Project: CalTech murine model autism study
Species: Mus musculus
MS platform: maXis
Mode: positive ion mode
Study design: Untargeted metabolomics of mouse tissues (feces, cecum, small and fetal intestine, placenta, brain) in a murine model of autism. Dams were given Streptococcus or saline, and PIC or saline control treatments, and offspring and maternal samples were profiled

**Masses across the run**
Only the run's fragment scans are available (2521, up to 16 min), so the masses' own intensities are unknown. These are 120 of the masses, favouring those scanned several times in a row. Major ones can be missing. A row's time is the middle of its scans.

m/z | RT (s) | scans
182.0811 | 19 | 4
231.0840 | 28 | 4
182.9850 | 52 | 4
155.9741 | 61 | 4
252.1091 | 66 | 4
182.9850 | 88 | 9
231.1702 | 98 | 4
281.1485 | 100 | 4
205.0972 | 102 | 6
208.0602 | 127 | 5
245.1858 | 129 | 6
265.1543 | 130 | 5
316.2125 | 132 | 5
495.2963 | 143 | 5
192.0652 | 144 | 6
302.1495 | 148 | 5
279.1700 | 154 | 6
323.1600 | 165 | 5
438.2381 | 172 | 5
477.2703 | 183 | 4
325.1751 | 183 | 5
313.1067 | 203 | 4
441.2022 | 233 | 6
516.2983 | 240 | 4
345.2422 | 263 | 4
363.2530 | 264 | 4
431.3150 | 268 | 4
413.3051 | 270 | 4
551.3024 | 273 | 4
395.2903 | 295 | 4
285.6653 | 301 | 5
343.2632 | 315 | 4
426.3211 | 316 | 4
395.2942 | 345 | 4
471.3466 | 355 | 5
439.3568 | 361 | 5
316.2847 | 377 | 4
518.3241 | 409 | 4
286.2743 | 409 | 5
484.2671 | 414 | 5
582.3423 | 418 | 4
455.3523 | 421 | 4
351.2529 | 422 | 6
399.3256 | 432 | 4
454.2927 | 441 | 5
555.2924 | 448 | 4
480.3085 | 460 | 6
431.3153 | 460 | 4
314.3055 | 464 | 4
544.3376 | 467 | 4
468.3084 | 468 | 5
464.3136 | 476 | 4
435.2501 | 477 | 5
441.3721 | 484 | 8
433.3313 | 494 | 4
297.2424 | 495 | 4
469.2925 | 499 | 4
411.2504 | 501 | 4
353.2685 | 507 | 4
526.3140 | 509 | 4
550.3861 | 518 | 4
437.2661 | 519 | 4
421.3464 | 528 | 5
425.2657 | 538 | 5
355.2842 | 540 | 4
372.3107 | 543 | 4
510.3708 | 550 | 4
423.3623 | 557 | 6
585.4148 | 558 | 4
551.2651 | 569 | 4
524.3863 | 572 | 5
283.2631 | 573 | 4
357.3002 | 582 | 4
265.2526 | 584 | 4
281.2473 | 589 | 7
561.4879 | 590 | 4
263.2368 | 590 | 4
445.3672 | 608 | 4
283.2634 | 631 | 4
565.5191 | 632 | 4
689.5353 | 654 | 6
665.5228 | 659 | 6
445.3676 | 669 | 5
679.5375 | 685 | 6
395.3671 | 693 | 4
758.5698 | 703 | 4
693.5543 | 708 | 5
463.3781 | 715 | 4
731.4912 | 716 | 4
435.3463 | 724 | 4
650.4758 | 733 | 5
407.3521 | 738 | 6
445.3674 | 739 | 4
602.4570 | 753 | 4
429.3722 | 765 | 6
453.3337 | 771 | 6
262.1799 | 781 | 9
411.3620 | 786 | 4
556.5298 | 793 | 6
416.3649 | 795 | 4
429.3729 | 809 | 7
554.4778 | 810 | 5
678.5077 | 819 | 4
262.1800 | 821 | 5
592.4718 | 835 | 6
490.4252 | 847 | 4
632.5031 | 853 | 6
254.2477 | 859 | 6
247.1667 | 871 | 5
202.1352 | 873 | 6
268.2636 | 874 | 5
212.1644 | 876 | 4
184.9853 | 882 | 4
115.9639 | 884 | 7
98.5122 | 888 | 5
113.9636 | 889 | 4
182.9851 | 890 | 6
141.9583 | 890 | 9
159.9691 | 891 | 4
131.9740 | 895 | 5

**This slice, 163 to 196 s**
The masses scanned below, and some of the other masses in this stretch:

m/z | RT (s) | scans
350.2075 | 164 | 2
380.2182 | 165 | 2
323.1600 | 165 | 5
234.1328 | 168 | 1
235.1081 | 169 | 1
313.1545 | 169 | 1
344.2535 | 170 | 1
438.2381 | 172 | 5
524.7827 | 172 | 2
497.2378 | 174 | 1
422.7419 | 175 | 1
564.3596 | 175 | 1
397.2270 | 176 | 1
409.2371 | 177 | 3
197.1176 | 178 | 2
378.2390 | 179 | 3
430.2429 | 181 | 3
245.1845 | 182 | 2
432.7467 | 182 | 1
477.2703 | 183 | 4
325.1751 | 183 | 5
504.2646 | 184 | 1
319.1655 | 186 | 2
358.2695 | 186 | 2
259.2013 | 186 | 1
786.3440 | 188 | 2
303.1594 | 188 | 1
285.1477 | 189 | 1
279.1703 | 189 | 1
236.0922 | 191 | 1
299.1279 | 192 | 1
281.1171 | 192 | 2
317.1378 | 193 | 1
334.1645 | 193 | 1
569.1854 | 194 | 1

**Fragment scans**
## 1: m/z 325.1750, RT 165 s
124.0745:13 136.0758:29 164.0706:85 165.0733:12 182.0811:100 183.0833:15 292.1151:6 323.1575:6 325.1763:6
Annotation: Likely formula C16H24N2O5 ([M+H]+, ion C16H25N2O5+). A better scan would help confirm this.
Fragment ions:
  124.0745: C7H10NO+
  136.0758: C8H10NO+
  164.0706: C9H10NO2+
  182.0811: C9H12NO3+
  325.1763: C16H25N2O5+ precursor

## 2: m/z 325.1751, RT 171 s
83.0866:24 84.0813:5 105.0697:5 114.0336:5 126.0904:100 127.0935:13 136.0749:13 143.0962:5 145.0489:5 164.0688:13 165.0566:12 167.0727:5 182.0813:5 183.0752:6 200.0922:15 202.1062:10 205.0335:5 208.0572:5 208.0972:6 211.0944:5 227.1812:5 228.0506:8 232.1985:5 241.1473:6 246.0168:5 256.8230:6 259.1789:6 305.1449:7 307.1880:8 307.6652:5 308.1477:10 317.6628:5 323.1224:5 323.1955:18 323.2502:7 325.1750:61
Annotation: Likely formula C16H24N2O5 ([M+H]+, ion C16H25N2O5+). A better scan would help confirm this.
Fragment ions:
  84.0813: C5H10N+
  105.0697: C8H9+
  126.0904: C7H12NO+
  136.0749: C8H10NO+
  145.0489: C6H9O4+
  165.0566: C12H7N+•
  182.0813: C9H12NO3+
  183.0752: C8H11N2O3+
  200.0922: C9H14NO4+
  202.1062: C9H16NO4+
  208.0972: C11H14NO3+
  308.1477: C16H22NO5+ loss of NH3
  325.1750: C16H25N2O5+ precursor

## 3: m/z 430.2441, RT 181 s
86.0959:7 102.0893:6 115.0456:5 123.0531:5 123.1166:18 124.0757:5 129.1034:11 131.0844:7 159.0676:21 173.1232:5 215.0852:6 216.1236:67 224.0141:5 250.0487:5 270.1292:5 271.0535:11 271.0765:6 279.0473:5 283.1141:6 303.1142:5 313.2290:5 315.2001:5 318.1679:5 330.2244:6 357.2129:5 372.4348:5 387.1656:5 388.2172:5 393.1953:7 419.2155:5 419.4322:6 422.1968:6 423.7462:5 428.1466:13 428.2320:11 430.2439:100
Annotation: By mass alone: 124.0757 C7H10NO+, 123.1166 C9H15+, 86.0959 C5H12N+. No confident formula. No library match.

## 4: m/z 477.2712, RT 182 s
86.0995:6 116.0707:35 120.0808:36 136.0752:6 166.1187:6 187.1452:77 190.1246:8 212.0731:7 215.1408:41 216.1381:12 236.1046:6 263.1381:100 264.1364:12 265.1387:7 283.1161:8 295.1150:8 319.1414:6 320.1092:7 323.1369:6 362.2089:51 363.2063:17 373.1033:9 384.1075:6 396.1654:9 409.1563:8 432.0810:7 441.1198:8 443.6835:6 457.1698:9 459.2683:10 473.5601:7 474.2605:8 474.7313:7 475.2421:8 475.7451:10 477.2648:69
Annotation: By mass alone: 136.0752 C8H10NO+, 120.0808 C8H10N+, 116.0707 C5H10NO2+. Often a marker: 120.0808 (phenylalanine immonium); isomers are possible. No confident formula. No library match.

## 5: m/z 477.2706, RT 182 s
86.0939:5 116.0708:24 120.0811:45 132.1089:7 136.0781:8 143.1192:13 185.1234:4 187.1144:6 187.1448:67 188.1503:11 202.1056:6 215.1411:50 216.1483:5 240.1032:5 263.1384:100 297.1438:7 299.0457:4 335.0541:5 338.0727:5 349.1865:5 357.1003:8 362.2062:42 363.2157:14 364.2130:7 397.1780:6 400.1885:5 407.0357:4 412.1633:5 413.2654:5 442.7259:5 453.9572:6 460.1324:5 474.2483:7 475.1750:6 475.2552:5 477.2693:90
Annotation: Likely formula C24H36N4O6 ([M+H]+, ion C24H37N4O6+).
Possible structures for C24H36N4O6 [M+H]+ (probability):
  CCC(C)C(NC(=O)C(N)C(C)O)C(=O)NC(Cc1ccccc1)C(=O)N1CCCC1C(=O)O (in silico) (0.11)
  CC(C)CC(NC(=O)C(N)C(C)O)C(=O)NC(Cc1ccccc1)C(=O)N1CCCC1C(=O)O (in silico) (0.06)
  none of these (0.83)
Fragment ions:
  116.0708: C5H10NO2+
  120.0811: C8H10N+
  187.1448: C9H19N2O2+
  215.1411: C13H17N3+•
  216.1483: C13H18N3+
  263.1384: C14H19N2O3+
  297.1438: C14H21N2O5+
  349.1865: C17H25N4O4+
  362.2062: C19H28N3O4+
  363.2157: C21H31O5+
  477.2693: C24H37N4O6+ precursor

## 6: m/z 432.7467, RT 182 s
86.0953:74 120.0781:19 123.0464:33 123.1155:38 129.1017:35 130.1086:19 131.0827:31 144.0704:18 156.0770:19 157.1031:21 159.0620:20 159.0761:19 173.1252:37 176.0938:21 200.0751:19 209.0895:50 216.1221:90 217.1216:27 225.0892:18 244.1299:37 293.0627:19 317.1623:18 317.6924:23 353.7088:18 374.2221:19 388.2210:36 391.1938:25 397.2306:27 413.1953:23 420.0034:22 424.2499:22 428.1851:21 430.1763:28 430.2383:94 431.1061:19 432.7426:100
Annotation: By mass alone: 159.0761 C6H11N2O3+, 129.1017 C6H13N2O+. No confident formula. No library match.

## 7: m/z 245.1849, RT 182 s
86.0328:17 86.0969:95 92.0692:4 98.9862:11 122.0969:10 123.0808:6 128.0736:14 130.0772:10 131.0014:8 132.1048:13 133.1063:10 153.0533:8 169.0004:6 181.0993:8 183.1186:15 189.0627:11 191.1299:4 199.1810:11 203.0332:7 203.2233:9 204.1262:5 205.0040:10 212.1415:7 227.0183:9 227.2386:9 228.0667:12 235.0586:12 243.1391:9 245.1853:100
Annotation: By mass alone: 86.0969 C5H12N+. Often a marker: 86.0969 (leucine or isoleucine immonium); isomers are possible. Candidate ion formulas, none certain: C12H25N2O3+ 0.09. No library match.

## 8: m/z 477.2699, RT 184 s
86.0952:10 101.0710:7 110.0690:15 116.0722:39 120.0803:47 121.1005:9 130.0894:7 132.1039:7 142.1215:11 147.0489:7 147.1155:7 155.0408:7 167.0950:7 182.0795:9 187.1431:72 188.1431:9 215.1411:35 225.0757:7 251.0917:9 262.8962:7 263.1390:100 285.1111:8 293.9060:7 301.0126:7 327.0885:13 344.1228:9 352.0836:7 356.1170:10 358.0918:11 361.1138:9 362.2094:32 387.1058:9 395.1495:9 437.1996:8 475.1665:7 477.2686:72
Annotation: Best ion formula, uncertain: C24H37N4O6+.
Possible structures for C24H36N4O6 [M+H]+ (probability):
  CCC(C)C(NC(=O)C(N)C(C)O)C(=O)NC(Cc1ccccc1)C(=O)N1CCCC1C(=O)O (in silico) (0.04)
  CC(C)CC(NC(=O)C(N)C(C)O)C(=O)NC(Cc1ccccc1)C(=O)N1CCCC1C(=O)O (in silico) (0.03)
  CNCCCCC(NC(=O)C(C)O)C(=O)NC(Cc1ccccc1)C(=O)N1CCCC1C(=O)O (in silico) (0.03)
  none of these (0.90)
Fragment ions:
  101.0710: C4H9N2O+
  120.0803: C8H10N+
  121.1005: C9H13+
  142.1215: C8H16NO+
  187.1431: C9H19N2O2+
  188.1431: C13H18N+
  215.1411: C13H17N3+•
  225.0757: C11H13O5+
  263.1390: C14H19N2O3+
  285.1111: C17H17O4+
  477.2686: C24H37N4O6+ precursor

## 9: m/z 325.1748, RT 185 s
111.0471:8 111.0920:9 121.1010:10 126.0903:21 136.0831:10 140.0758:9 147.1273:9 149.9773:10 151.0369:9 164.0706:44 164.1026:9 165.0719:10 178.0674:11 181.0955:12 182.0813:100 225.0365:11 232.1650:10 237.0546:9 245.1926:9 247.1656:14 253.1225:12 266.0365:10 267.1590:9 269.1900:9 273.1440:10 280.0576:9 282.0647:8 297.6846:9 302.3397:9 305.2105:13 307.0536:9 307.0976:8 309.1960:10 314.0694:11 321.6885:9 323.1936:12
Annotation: Best ion formula, uncertain: C16H25N2O5+. A better scan would help confirm this.
Fragment ions:
  111.0920: C6H11N2+
  121.1010: C9H13+
  126.0903: C7H12NO+
  164.0706: C9H10NO2+
  182.0813: C9H12NO3+
  267.1590: C15H23O4+ loss of CH2N2O
  273.1440: C12H21N2O5+ loss of C4H4

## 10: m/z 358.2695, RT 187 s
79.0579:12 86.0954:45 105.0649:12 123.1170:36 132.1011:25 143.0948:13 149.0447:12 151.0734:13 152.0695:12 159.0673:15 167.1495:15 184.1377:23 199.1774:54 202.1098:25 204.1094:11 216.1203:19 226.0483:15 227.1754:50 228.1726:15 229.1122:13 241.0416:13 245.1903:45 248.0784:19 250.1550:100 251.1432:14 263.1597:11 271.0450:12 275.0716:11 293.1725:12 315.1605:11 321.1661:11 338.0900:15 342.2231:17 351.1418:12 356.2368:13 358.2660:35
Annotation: Likely formula C18H35N3O4 ([M+H]+, ion C18H36N3O4+). A better scan would help confirm this.
Possible structures for C18H35N3O4 [M+H]+ (probability):
  Leu-leu-leu, CC(C)CC(N)C(=O)NC(CC(C)C)C(=O)NC(CC(C)C)C(=O)O (0.12)
  Ile-Ile-Ile, CCC(C)C(N)C(=O)NC(C(=O)NC(C(=O)O)C(C)CC)C(C)CC (0.04)
  Ile-Leu-Leu, CCC(C)C(N)C(=O)NC(CC(C)C)C(=O)NC(CC(C)C)C(=O)O (0.03)
  Leu-Ile-Leu, CCC(C)C(NC(=O)C(N)CC(C)C)C(=O)NC(CC(C)C)C(=O)O (0.03)
  none of these (0.78)
Fragment ions:
  86.0954: C5H12N+
  105.0649: C3H9N2O2+
  123.1170: C9H15+
  132.1011: C6H14NO2+
  151.0734: C7H9N3O+•
  152.0695: C8H10NO2+
  159.0673: C10H9NO+•
  227.1754: C12H23N2O2+
  245.1903: C17H25O+
  250.1550: C15H22O3+•
  358.2660: C18H36N3O4+ precursor

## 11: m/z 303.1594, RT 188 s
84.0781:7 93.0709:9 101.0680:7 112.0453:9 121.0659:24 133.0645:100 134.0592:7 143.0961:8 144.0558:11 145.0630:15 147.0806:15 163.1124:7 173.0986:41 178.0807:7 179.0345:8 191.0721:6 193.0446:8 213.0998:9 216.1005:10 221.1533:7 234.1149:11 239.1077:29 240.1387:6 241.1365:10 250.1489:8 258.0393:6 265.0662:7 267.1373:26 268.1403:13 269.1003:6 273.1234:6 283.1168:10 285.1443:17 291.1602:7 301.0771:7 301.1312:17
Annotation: Tentatively Enterodiol, OCC(Cc1cccc(O)c1)C(CO)Cc1cccc(O)c1 (C18H22O4, [M+H]+).

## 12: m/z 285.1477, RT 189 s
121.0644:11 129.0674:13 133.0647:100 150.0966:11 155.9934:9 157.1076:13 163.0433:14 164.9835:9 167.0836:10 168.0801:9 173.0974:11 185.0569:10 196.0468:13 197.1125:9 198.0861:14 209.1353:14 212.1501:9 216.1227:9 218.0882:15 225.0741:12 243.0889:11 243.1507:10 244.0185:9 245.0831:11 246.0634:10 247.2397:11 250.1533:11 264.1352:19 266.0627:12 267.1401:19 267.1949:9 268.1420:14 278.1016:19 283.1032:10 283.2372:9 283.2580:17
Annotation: Best ion formula, uncertain: C18H21O3+. Another ion of the same compound would help confirm this. Some main peaks are unassigned, so the spectrum may be mixed.

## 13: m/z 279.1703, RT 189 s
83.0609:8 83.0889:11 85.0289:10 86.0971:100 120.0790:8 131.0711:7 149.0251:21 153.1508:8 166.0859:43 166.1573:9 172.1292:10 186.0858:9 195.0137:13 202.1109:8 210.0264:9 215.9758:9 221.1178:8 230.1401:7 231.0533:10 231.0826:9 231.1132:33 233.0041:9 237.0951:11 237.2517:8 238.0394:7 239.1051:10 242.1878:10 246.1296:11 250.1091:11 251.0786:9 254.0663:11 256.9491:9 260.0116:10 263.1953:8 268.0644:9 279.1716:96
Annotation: By mass alone: 85.0289 C4H5O2+, 83.0609 C4H7N2+. No confident formula. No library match.

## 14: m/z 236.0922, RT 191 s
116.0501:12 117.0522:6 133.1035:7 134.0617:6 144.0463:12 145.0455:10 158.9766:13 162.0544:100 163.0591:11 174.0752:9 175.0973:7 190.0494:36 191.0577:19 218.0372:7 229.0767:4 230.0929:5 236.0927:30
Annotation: Best ion formula, uncertain: C12H14NO4+. This spectrum alone may not be enough to confirm it.
Fragment ions:
  116.0501: C8H6N+
  162.0544: C9H8NO2+ loss of C3H6O2
  190.0494: C10H8NO3+ loss of C2H6O
  191.0577: C10H9NO3+•
  236.0927: C12H14NO4+ precursor

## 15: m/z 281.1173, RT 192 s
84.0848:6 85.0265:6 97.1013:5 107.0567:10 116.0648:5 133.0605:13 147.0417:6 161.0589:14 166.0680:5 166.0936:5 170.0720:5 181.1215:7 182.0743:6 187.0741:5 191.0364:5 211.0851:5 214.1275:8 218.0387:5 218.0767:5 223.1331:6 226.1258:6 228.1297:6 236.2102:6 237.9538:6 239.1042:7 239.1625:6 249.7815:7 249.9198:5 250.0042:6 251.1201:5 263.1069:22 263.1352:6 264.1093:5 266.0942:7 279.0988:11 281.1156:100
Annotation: Best ion formula, uncertain: C18H17O3+.

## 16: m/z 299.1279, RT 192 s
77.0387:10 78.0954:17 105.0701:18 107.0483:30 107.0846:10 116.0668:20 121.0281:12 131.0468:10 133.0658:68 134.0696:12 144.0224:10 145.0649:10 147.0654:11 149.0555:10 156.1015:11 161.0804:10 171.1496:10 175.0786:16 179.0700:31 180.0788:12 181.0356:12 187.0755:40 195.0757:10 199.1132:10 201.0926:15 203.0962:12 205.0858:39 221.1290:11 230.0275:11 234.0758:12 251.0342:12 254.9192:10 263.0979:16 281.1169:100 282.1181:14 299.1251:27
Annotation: Tentatively Enterolactone, O=C1OCC(Cc2cccc(O)c2)C1Cc1cccc(O)c1 (C18H18O4, [M+H]+).
Possible structures for C18H18O4 [M+H]+ (probability):
  Enterolactone, O=C1OCC(Cc2cccc(O)c2)C1Cc1cccc(O)c1 (0.58)
  none of these (0.42)
Fragment ions:
  77.0387: C6H5+
  105.0701: C8H9+
  107.0483: C7H7O+
  107.0846: C8H11+
  121.0281: C7H5O2+
  145.0649: C10H9O+
  147.0654: C6H11O4+
  161.0804: C7H13O4+
  179.0700: C10H11O3+
  180.0788: C10H12O3+•
  187.0755: C12H11O2+
  205.0858: C12H13O3+ loss of C6H6O
  281.1169: C18H17O3+ loss of H2O
  299.1251: C18H19O4+ precursor

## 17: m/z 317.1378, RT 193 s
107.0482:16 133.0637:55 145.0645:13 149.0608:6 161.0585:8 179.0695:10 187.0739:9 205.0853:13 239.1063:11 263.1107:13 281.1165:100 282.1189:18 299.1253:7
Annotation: Likely formula C18H20O5 ([M+H]+, ion C18H21O5+). A better scan would help confirm this.
Fragment ions:
  107.0482: C7H7O+
  133.0637: C9H9O+
  145.0645: C10H9O+
  161.0585: C10H9O2+
  179.0695: C10H11O3+
  205.0853: C12H13O3+
  239.1063: C16H15O2+ loss of C2H6O3
  281.1165: C18H17O3+ loss of 2 H2O

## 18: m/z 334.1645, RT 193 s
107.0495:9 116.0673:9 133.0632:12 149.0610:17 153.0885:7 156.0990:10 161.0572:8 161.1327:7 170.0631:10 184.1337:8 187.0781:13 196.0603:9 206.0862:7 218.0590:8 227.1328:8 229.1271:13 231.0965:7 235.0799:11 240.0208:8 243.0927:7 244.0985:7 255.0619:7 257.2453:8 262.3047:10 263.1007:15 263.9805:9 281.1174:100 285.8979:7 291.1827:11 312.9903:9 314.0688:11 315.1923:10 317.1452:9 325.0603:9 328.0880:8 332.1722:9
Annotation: Elutes with scan 17, and together they fit one molecule, C18H20O5, as [M+H]+ there and [M+NH4]+ here. That would make the ion C18H24NO5+.

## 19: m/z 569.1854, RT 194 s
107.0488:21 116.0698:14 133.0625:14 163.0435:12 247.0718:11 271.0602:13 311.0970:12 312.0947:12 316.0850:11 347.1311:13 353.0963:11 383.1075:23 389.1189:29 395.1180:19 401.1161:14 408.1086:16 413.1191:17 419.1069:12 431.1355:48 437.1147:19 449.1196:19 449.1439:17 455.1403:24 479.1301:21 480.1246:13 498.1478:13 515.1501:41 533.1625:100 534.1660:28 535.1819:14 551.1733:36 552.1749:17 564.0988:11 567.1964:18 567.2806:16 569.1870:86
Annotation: Neutral losses: H2O to 551.1733, 2 H2O to 533.1625. By mass alone: 116.0698 C5H10NO2+, 107.0488 C7H7O+. No confident formula. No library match.

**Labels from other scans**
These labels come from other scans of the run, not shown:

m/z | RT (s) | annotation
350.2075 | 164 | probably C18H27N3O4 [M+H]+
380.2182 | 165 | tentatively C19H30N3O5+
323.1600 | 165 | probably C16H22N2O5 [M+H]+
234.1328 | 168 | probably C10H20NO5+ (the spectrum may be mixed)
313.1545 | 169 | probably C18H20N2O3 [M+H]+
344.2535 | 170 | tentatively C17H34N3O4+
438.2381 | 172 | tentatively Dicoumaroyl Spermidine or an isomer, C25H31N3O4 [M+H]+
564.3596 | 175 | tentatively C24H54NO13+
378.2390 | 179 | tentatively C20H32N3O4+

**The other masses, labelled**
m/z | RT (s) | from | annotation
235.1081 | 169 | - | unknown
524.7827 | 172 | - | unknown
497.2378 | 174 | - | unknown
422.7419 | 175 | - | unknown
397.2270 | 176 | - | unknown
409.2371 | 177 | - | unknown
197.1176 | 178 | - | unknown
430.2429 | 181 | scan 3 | unknown
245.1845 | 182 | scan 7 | unknown
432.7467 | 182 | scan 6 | unknown
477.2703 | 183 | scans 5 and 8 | probably C24H36N4O6 [M+H]+
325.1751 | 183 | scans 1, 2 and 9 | probably C16H24N2O5 [M+H]+
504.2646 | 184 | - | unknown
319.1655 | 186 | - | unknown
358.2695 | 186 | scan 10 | probably C18H35N3O4 [M+H]+
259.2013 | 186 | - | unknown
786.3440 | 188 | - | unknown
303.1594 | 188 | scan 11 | tentatively Enterodiol, C18H22O4 [M+H]+
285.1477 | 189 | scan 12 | tentatively C18H21O3+ (the spectrum may be mixed)
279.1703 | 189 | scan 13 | unknown
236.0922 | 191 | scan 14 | tentatively C12H14NO4+
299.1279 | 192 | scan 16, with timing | tentatively Enterolactone, C18H18O4 [M+H]+, though it may just be [M+H-H2O]+ of the molecule that gives 317.1378 (C18H20O5)
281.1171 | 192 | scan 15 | tentatively C18H17O3+
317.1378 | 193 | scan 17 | probably C18H20O5 [M+H]+
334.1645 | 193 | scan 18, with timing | probably [M+NH4]+ of the molecule that gives 317.1378 (C18H20O5)
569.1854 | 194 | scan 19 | unknown

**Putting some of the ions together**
- At 193 s, 2 masses probably come from one molecule, C18H20O5: 317.1378 [M+H]+ and 334.1645 [M+NH4]+.